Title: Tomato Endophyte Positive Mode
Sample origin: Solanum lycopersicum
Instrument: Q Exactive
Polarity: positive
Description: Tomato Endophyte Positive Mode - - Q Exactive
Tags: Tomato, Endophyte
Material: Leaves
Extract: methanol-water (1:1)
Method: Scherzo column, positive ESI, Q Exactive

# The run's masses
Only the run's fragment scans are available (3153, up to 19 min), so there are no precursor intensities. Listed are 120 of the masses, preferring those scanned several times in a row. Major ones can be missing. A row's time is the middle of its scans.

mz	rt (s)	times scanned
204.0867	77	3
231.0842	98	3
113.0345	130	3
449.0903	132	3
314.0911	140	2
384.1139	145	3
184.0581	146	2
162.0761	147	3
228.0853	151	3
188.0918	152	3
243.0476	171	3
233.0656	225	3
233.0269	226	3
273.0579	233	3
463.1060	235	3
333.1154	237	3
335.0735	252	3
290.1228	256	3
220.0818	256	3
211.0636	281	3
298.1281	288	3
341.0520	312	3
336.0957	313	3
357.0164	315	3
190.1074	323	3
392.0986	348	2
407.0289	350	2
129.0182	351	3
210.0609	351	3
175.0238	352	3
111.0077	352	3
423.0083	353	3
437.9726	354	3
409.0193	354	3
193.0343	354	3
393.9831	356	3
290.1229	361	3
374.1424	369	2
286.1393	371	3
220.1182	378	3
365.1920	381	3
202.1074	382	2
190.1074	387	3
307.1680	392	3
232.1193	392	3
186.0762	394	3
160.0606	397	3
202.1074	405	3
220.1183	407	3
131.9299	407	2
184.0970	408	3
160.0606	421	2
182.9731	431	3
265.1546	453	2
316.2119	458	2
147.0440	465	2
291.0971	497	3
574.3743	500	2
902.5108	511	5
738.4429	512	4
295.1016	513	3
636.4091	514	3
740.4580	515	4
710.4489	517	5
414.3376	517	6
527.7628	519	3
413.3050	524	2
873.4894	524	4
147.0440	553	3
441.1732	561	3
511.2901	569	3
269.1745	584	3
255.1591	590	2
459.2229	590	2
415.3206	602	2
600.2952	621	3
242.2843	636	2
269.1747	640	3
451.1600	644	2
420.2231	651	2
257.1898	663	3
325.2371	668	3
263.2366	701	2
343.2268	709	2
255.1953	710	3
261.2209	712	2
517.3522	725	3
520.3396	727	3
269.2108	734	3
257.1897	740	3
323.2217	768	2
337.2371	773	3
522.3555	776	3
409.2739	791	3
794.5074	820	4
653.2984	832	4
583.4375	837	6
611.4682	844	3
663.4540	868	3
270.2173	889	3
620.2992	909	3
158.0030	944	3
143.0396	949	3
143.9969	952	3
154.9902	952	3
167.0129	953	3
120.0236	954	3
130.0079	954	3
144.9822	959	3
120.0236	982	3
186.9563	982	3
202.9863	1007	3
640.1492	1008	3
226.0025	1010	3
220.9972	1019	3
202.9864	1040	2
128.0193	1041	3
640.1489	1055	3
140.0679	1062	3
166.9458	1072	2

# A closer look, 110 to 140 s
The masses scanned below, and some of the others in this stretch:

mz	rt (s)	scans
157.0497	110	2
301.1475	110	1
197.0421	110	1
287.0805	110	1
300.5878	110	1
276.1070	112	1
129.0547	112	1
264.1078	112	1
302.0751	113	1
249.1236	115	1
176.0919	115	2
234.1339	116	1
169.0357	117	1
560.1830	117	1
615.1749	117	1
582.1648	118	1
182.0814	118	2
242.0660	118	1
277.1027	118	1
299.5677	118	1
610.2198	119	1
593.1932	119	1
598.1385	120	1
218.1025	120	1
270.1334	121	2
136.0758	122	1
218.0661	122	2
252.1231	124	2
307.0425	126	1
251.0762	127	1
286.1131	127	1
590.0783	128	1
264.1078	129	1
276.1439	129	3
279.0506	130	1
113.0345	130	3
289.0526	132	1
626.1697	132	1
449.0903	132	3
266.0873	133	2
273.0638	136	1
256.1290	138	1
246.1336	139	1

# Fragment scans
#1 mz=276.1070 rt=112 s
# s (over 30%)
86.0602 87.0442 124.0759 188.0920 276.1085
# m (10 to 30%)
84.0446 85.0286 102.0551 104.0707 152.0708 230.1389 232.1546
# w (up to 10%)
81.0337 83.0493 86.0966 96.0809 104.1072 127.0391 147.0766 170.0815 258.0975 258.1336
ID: The ion is best explained as C11H18NO7+.
Peak formulas, by exact mass: 276.1085 C11H18NO7+ precursor; 258.0975 C11H16NO6+ loss of H2O; 188.0920 C8H14NO4+ loss of C3H4O3; 170.0815 C8H12NO3+; 152.0708 C8H10NO2+; 127.0391 C6H7O3+; 124.0759 C7H10NO+; 104.1072 C5H14NO+; 104.0707 C4H10NO2+; 102.0551 C4H8NO2+; 96.0809 C6H10N+; 87.0442 C4H7O2+; 86.0966 C5H12N+; 86.0602 C4H8NO+; 85.0286 C4H5O2+; 84.0446 C4H6NO+; 83.0493 C5H7O+; 81.0337 C5H5O+

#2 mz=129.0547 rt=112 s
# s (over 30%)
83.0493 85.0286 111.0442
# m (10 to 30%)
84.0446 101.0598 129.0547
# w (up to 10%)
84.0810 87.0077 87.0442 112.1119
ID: The ion is C6H9O3+. (p = 1.00).
Peak formulas, by exact mass: 129.0547 C6H9O3+ precursor; 111.0442 C6H7O2+ loss of H2O; 101.0598 C5H9O2+ loss of CO; 87.0442 C4H7O2+ loss of C2H2O; 85.0286 C4H5O2+ loss of C2H4O; 83.0493 C5H7O+ loss of CH2O2

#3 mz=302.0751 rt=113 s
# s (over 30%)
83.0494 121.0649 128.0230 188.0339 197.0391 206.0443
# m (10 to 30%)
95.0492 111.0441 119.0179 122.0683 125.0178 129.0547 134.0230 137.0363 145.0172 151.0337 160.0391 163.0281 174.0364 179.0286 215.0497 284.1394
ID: By mass alone: 129.0547 C6H9O3+, 121.0649 C8H9O+, 111.0441 C6H7O2+, 95.0492 C6H7O+, 83.0494 C5H7O+.

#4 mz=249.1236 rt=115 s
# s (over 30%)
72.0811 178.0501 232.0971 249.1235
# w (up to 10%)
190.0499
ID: Ion C13H17N2O3+, likely [M+H]+ of C13H16N2O3; structure open. (p = 0.82).
Peak formulas, by exact mass: 249.1235 C13H17N2O3+ precursor; 232.0971 C13H14NO3+ loss of NH3; 190.0499 C10H8NO3+ loss of C3H9N; 178.0501 C9H8NO3+ loss of C4H9N; 72.0811 C4H10N+

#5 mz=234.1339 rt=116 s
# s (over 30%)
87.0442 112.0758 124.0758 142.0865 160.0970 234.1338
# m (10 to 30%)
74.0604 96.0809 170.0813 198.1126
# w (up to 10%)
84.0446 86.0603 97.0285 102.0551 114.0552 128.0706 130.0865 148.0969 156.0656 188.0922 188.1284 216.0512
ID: Ion C10H20NO5+, likely [M+H]+ of C10H19NO5; structure open. (p = 0.97).
Peak formulas, by exact mass: 234.1338 C10H20NO5+ precursor; 198.1126 C10H16NO3+ loss of 2 H2O; 188.1284 C9H18NO3+ loss of CH2O2; 188.0922 C8H14NO4+ loss of C2H6O; 170.0813 C8H12NO3+; 160.0970 C7H14NO3+ loss of C3H6O2; 156.0656 C7H10NO3+; 148.0969 C6H14NO3+ loss of C4H6O2; 142.0865 C7H12NO2+ loss of C3H8O3; 130.0865 C6H12NO2+; 124.0758 C7H10NO+; 112.0758 C6H10NO+; 102.0551 C4H8NO2+; 97.0285 C5H5O2+; 96.0809 C6H10N+; 87.0442 C4H7O2+; 84.0446 C4H6NO+; 74.0604 C3H8NO+

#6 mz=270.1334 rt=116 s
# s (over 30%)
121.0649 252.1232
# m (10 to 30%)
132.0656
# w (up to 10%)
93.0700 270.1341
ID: Level 3: related to the [M+H]+ ion of 3-hydroxypentanoyl tyramine, CCC(O)CC(=O)NCCc1ccc(O)cc1, with +O2 (+31.9898 Da). (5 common, 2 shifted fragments) Likely C13H19NO5, observed as [M+H]+. Reads as two more oxygens. The formula is firmer than the structure.
Peak formulas, by exact mass: 270.1341 C13H20NO5+ precursor; 252.1232 C13H18NO4+ loss of H2O; 132.0656 C5H10NO3+; 121.0649 C8H9O+; 93.0700 C7H9+

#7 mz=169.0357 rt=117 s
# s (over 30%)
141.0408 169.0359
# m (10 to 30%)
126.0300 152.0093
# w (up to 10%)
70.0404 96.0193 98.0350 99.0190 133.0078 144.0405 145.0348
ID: [M+H]+, C5H4N4O3, c12[nH]c(=O)[nH]c(=O)c1[nH]c(=O)[nH]2, Uric acid [level 2]. Compound class: Imidazopyrimidines.
Peak formulas, by exact mass: 169.0359 C5H5N4O3+ precursor; 141.0408 C4H5N4O2+ loss of CO; 126.0300 C4H4N3O2+ loss of HNCO; 99.0190 C3H3N2O2+ loss of C2H2N2O; 98.0350 C3H4N3O+ loss of C2HNO2; 96.0193 C3H2N3O+ loss of C2H3NO2

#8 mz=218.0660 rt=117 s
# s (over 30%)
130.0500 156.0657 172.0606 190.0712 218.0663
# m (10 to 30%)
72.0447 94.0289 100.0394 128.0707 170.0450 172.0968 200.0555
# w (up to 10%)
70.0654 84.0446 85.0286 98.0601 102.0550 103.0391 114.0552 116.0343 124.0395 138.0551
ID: The ion is C8H12NO6+. (p = 0.98).
Peak formulas, by exact mass: 218.0663 C8H12NO6+ precursor; 200.0555 C8H10NO5+ loss of H2O; 190.0712 C7H12NO5+ loss of CO; 172.0606 C7H10NO4+ loss of CH2O2; 170.0450 C7H8NO4+ loss of CH4O2; 156.0657 C7H10NO3+ loss of CH2O3; 138.0551 C7H8NO2+ loss of CH4O4; 130.0500 C5H8NO3+ loss of C3H4O3; 128.0707 C6H10NO2+ loss of C2H2O4; 124.0395 C6H6NO2+ loss of C2H6O4; 116.0343 C4H6NO3+; 114.0552 C5H8NO2+; 103.0391 C4H7O3+; 102.0550 C4H8NO2+; 100.0394 C4H6NO2+; 98.0601 C5H8NO+; 94.0289 C5H4NO+; 85.0286 C4H5O2+; 84.0446 C4H6NO+; 72.0447 C3H6NO+; 70.0654 C4H8N+

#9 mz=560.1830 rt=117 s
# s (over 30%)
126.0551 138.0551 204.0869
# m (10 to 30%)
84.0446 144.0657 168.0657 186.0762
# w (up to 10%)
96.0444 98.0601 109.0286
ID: The ion is C20H34NO17+. (p = 0.99). Class: Organooxygen compounds.
Peak formulas, by exact mass: 204.0869 C8H14NO5+; 186.0762 C8H12NO4+; 168.0657 C8H10NO3+; 144.0657 C6H10NO3+; 138.0551 C7H8NO2+; 126.0551 C6H8NO2+; 98.0601 C5H8NO+; 96.0444 C5H6NO+; 84.0446 C4H6NO+

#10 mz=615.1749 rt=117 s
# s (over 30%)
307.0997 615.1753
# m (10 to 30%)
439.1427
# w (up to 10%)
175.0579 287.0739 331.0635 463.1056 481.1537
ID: Ion C21H36NaO19+, likely [M+Na]+ of C21H36O19; structure open. (p = 0.91).
Peak formulas, by exact mass: 615.1753 C21H36NaO19+ precursor; 439.1427 C15H28NaO13+; 307.0997 C10H20NaO9+; 175.0579 C5H12NaO5+

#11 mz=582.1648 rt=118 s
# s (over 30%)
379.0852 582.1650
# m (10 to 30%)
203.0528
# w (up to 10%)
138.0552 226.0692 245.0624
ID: Ion C20H33NNaO17+, likely [M+Na]+ of C20H33NO17; structure open. (p = 0.99). Class: Organooxygen compounds.
Peak formulas, by exact mass: 582.1650 C20H33NNaO17+ precursor; 379.0852 C12H20NaO12+; 226.0692 C8H13NNaO5+; 203.0528 C6H12NaO6+; 138.0552 C7H8NO2+

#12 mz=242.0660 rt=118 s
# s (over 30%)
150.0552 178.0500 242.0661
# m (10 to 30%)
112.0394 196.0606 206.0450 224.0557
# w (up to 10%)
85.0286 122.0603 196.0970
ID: Ion C10H12NO6+, likely [M+H]+ of C10H11NO6; structure open. (p = 0.89). Class: Carboxylic acids and derivatives.
Chance of each structure for C10H11NO6 [M+H]+: 2-(3-methyl-2,5-dioxopyrrol-1-yl)pentanedioic acid, CC1=CC(=O)N(C(CCC(=O)O)C(=O)O)C1=O: 0.42; 2-(4-methyl-2,5-dioxopyrrol-3-yl)pentanedioic acid, CC1=C(C(CCC(=O)O)C(=O)O)C(=O)NC1=O: 0.04; other: 0.54
Peak formulas, by exact mass: 242.0661 C10H12NO6+ precursor; 224.0557 C10H10NO5+ loss of H2O; 206.0450 C10H8NO4+ loss of 2 H2O; 196.0606 C9H10NO4+ loss of CH2O2; 178.0500 C9H8NO3+ loss of CH2O2 + H2O; 150.0552 C8H8NO2+ loss of C2H4O4; 112.0394 C5H6NO2+; 85.0286 C4H5O2+

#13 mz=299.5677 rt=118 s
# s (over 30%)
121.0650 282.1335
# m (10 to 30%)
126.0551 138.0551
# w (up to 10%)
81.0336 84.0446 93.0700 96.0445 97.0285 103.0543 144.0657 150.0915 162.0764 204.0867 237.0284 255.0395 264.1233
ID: By mass alone: 93.0700 C7H9+, 84.0446 C4H6NO+.

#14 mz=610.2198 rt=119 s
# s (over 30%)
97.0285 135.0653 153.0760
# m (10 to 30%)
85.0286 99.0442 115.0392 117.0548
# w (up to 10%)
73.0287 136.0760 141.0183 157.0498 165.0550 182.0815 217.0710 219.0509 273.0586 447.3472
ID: Comes out with scan 10, and together they fit one molecule, C21H36O19, as [M+Na]+ there and [M+NH4]+ here. So this ion is probably C21H40NO19+.
Peak formulas, by exact mass: 219.0509 C8H11O7+; 182.0815 C9H12NO3+; 157.0498 C7H9O4+; 153.0760 C5H13O5+; 141.0183 C6H5O4+; 135.0653 C5H11O4+; 117.0548 C5H9O3+; 115.0392 C5H7O3+; 99.0442 C5H7O2+; 97.0285 C5H5O2+; 85.0286 C4H5O2+; 73.0287 C3H5O2+

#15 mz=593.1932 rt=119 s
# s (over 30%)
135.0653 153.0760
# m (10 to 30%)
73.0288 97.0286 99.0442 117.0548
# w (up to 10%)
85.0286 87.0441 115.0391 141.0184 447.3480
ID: Comes out with scan 10, and the two masses fit one molecule, C21H36O19, as [M+Na]+ there and [M+H]+ here. So this ion is probably C21H37O19+.
Peak formulas, by exact mass: 153.0760 C5H13O5+; 141.0184 C6H5O4+; 135.0653 C5H11O4+; 117.0548 C5H9O3+; 115.0391 C5H7O3+; 99.0442 C5H7O2+; 97.0286 C5H5O2+; 85.0286 C4H5O2+; 73.0288 C3H5O2+

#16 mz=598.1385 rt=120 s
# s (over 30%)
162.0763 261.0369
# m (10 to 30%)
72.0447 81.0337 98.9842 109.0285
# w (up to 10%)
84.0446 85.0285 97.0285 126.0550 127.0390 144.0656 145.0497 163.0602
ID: Appears at about the same time as scan 11, and together they fit one molecule, C20H33NO17, as [M+Na]+ there and [M+K]+ here. Without that clue: The ion is C18H33NO19P+. (p = 0.94). Class: Organooxygen compounds.
Peak formulas, by exact mass: 261.0369 C6H14O9P+; 163.0602 C6H11O5+; 162.0763 C6H12NO4+; 144.0656 C6H10NO3+; 127.0390 C6H7O3+; 109.0285 C6H5O2+; 98.9842 H4O4P+; 85.0285 C4H5O2+; 84.0446 C4H6NO+; 81.0337 C5H5O+; 72.0447 C3H6NO+

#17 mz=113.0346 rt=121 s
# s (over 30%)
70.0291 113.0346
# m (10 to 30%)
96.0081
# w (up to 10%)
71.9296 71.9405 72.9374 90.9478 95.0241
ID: [M+H]+ of Uracil (C4H4N2O2); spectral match. O=c1cc[nH]c(=O)[nH]1. Compound class: Diazines.
Peak formulas, by exact mass: 113.0346 C4H5N2O2+ precursor; 96.0081 C4H2NO2+ loss of NH3; 95.0241 C4H3N2O+ loss of H2O; 70.0291 C3H4NO+ loss of HNCO

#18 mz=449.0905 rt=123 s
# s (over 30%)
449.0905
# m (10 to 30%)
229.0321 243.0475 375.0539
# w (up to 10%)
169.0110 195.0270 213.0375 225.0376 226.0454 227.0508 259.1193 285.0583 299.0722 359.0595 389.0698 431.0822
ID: Best ion formula, uncertain: C15H22NaO14+. (p = 0.70).
Peak formulas, by exact mass: 449.0905 C15H22NaO14+ precursor; 389.0698 C13H18NaO12+ loss of C2H4O2; 375.0539 C12H16NaO12+ loss of C3H6O2; 285.0583 C10H14NaO8+; 243.0475 C8H12NaO7+; 229.0321 C7H10NaO7+; 225.0376 C8H10NaO6+; 213.0375 C7H10NaO6+; 195.0270 C7H8NaO5+; 169.0110 C5H6NaO5+

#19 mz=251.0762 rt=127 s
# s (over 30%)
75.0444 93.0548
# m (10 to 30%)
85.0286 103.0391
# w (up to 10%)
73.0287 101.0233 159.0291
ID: Best ion formula, uncertain: C9H15O8+. (p = 0.76).
Chance of each structure for C9H14O8 [M+H]+: O=C1OC(C(O)CO)C(OCC(O)CO)=C1O: 0.19; O=C1OC(C(O)CO)C(O)=C1OCC(O)CO: 0.12; O=C1OC(C(CO)OCC(O)CO)C(O)=C1O: 0.05; other: 0.64
Peak formulas, by exact mass: 103.0391 C4H7O3+; 93.0548 C3H9O3+; 85.0286 C4H5O2+; 75.0444 C3H7O2+; 73.0287 C3H5O2+

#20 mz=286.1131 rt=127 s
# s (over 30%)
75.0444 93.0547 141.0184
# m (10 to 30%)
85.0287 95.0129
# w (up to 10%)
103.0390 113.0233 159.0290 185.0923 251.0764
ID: Ion C9H20NO9+, likely [M+NH4]+ of C9H16O9; structure open. (p = 0.99).
Peak formulas, by exact mass: 251.0764 C9H15O8+ loss of H2O + NH3; 159.0290 C6H7O5+; 141.0184 C6H5O4+; 95.0129 C5H3O2+; 93.0547 C3H9O3+; 85.0287 C4H5O2+; 75.0444 C3H7O2+

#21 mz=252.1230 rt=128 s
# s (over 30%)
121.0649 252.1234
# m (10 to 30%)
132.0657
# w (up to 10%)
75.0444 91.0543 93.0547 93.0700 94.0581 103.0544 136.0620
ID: Elutes with scan 6, and together they fit one molecule, C13H19NO5, as [M+H]+ there and [M+H-H2O]+ here. So this ion is probably C13H18NO4+.
Peak formulas, by exact mass: 252.1234 C13H18NO4+ precursor; 132.0657 C5H10NO3+; 121.0649 C8H9O+; 93.0700 C7H9+; 93.0547 C3H9O3+; 75.0444 C3H7O2+

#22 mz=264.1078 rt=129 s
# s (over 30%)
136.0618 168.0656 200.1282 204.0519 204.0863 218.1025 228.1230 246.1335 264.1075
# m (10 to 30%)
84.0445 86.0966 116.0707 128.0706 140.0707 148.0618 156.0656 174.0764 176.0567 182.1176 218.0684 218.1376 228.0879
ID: Ion C10H18NO7+, likely [M+H]+ of C10H17NO7; structure open.

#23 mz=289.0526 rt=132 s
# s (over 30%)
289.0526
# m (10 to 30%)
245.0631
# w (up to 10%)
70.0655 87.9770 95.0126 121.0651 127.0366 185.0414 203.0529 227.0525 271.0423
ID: Ion C9H14NaO9+, likely [M+Na]+ of C9H14O9; structure open. (p = 0.97).
Chance of each structure for C9H14O9 [M+Na]+: O=C(O)CC(=O)OCC1OC(O)C(O)C(O)C1O: 0.24; O=CC(O)C(O)C(O)C(O)COC(=O)CC(=O)O: 0.05; other: 0.71
Peak formulas, by exact mass: 289.0526 C9H14NaO9+ precursor; 271.0423 C9H12NaO8+ loss of H2O; 245.0631 C8H14NaO7+ loss of CO2; 227.0525 C8H12NaO6+ loss of CH2O3; 203.0529 C6H12NaO6+ loss of C3H2O3; 185.0414 C6H10NaO5+; 127.0366 C4H8NaO3+; 95.0126 C5H3O2+

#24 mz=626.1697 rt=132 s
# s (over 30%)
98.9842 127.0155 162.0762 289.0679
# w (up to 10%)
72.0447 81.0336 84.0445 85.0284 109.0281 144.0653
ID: By mass alone: 84.0445 C4H6NO+, 72.0447 C3H6NO+. Candidate ion formulas, none certain: C25H33NNaO16+, score 0.44; C20H37NO19P+, score 0.33; C22H37KNO17+, score 0.10.

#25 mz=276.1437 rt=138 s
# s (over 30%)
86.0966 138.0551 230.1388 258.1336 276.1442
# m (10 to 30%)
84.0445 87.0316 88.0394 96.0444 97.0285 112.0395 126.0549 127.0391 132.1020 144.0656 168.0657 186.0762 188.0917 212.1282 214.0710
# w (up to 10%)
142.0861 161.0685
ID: The ion is C12H22NO6+. (p = 1.00).
Peak formulas, by exact mass: 276.1442 C12H22NO6+ precursor; 258.1336 C12H20NO5+ loss of H2O; 230.1388 C11H20NO4+ loss of CH2O2; 214.0710 C9H12NO5+; 212.1282 C11H18NO3+ loss of CH2O2 + H2O; 188.0917 C8H14NO4+ loss of C4H8O2; 186.0762 C8H12NO4+ loss of C4H10O2; 144.0656 C6H10NO3+; 142.0861 C7H12NO2+; 138.0551 C7H8NO2+; 132.1020 C6H14NO2+; 127.0391 C6H7O3+; 126.0549 C6H8NO2+; 112.0395 C5H6NO2+; 97.0285 C5H5O2+; 96.0444 C5H6NO+; 88.0394 C3H6NO2+; 86.0966 C5H12N+; 84.0445 C4H6NO+

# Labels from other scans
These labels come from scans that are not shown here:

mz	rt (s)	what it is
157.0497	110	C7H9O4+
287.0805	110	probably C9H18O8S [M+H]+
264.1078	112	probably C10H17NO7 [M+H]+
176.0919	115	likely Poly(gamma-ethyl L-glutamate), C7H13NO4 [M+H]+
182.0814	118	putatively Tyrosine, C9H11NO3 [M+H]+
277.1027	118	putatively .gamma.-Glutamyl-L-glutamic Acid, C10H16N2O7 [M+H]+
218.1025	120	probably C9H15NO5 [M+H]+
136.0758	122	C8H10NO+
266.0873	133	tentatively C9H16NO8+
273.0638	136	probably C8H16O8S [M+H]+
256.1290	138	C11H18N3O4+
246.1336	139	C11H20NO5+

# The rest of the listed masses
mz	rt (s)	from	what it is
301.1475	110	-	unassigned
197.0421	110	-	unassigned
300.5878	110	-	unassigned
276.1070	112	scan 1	C11H18NO7+
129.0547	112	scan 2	C6H9O3+
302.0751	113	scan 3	unassigned
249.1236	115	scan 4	probably C13H16N2O3 [M+H]+
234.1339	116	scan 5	probably C10H19NO5 [M+H]+
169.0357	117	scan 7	putatively Uric acid, C5H4N4O3 [M+H]+
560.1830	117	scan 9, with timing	probably [M+H]+ of the molecule that gives 582.1648 (C20H33NO17)
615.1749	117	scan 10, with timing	probably [M+Na]+ of the molecule that gives 593.1932 (C21H36O19)
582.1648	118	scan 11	probably C20H33NO17 [M+Na]+
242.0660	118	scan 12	probably C10H11NO6 [M+H]+
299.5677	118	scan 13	unassigned
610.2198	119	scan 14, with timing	probably [M+NH4]+ of the molecule that gives 593.1932 (C21H36O19)
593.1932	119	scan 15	probably C21H36O19 [M+H]+
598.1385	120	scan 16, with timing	C18H33NO19P+, though it may just be [M+K]+ of the molecule that gives 582.1648 (C20H33NO17)
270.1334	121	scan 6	probably C13H19NO5 [M+H]+
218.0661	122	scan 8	C8H12NO6+
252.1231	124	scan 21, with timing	probably [M+H-H2O]+ of the molecule that gives 270.1334 (C13H19NO5)
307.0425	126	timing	probably [M+K]+ of the molecule that gives 286.1131 (C9H16O9)
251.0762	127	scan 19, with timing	probably [M+H-H2O]+ of the molecule that gives 286.1131 (C9H16O9)
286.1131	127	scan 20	probably C9H16O9 [M+NH4]+
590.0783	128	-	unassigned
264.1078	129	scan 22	probably C10H17NO7 [M+H]+
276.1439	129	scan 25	C12H22NO6+
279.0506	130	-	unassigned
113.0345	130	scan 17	putatively Uracil, C4H4N2O2 [M+H]+
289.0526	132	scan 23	probably C9H14O9 [M+Na]+
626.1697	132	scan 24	unassigned
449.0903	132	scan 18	tentatively C15H22NaO14+

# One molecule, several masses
- At 118 s, 2 masses probably come from one molecule, C20H33NO17: 582.1648 [M+Na]+ and 560.1830 [M+H]+.
- At 119 s, 3 masses probably come from one molecule, C21H36O19: 593.1932 [M+H]+, 615.1749 [M+Na]+ and 610.2198 [M+NH4]+.
- At 121 s, 2 masses probably come from one molecule, C13H19NO5: 270.1334 [M+H]+ and 252.1231 [M+H-H2O]+.
- At 127 s, 3 masses probably come from one molecule, C9H16O9: 286.1131 [M+NH4]+, 307.0425 [M+K]+ and 251.0762 [M+H-H2O]+.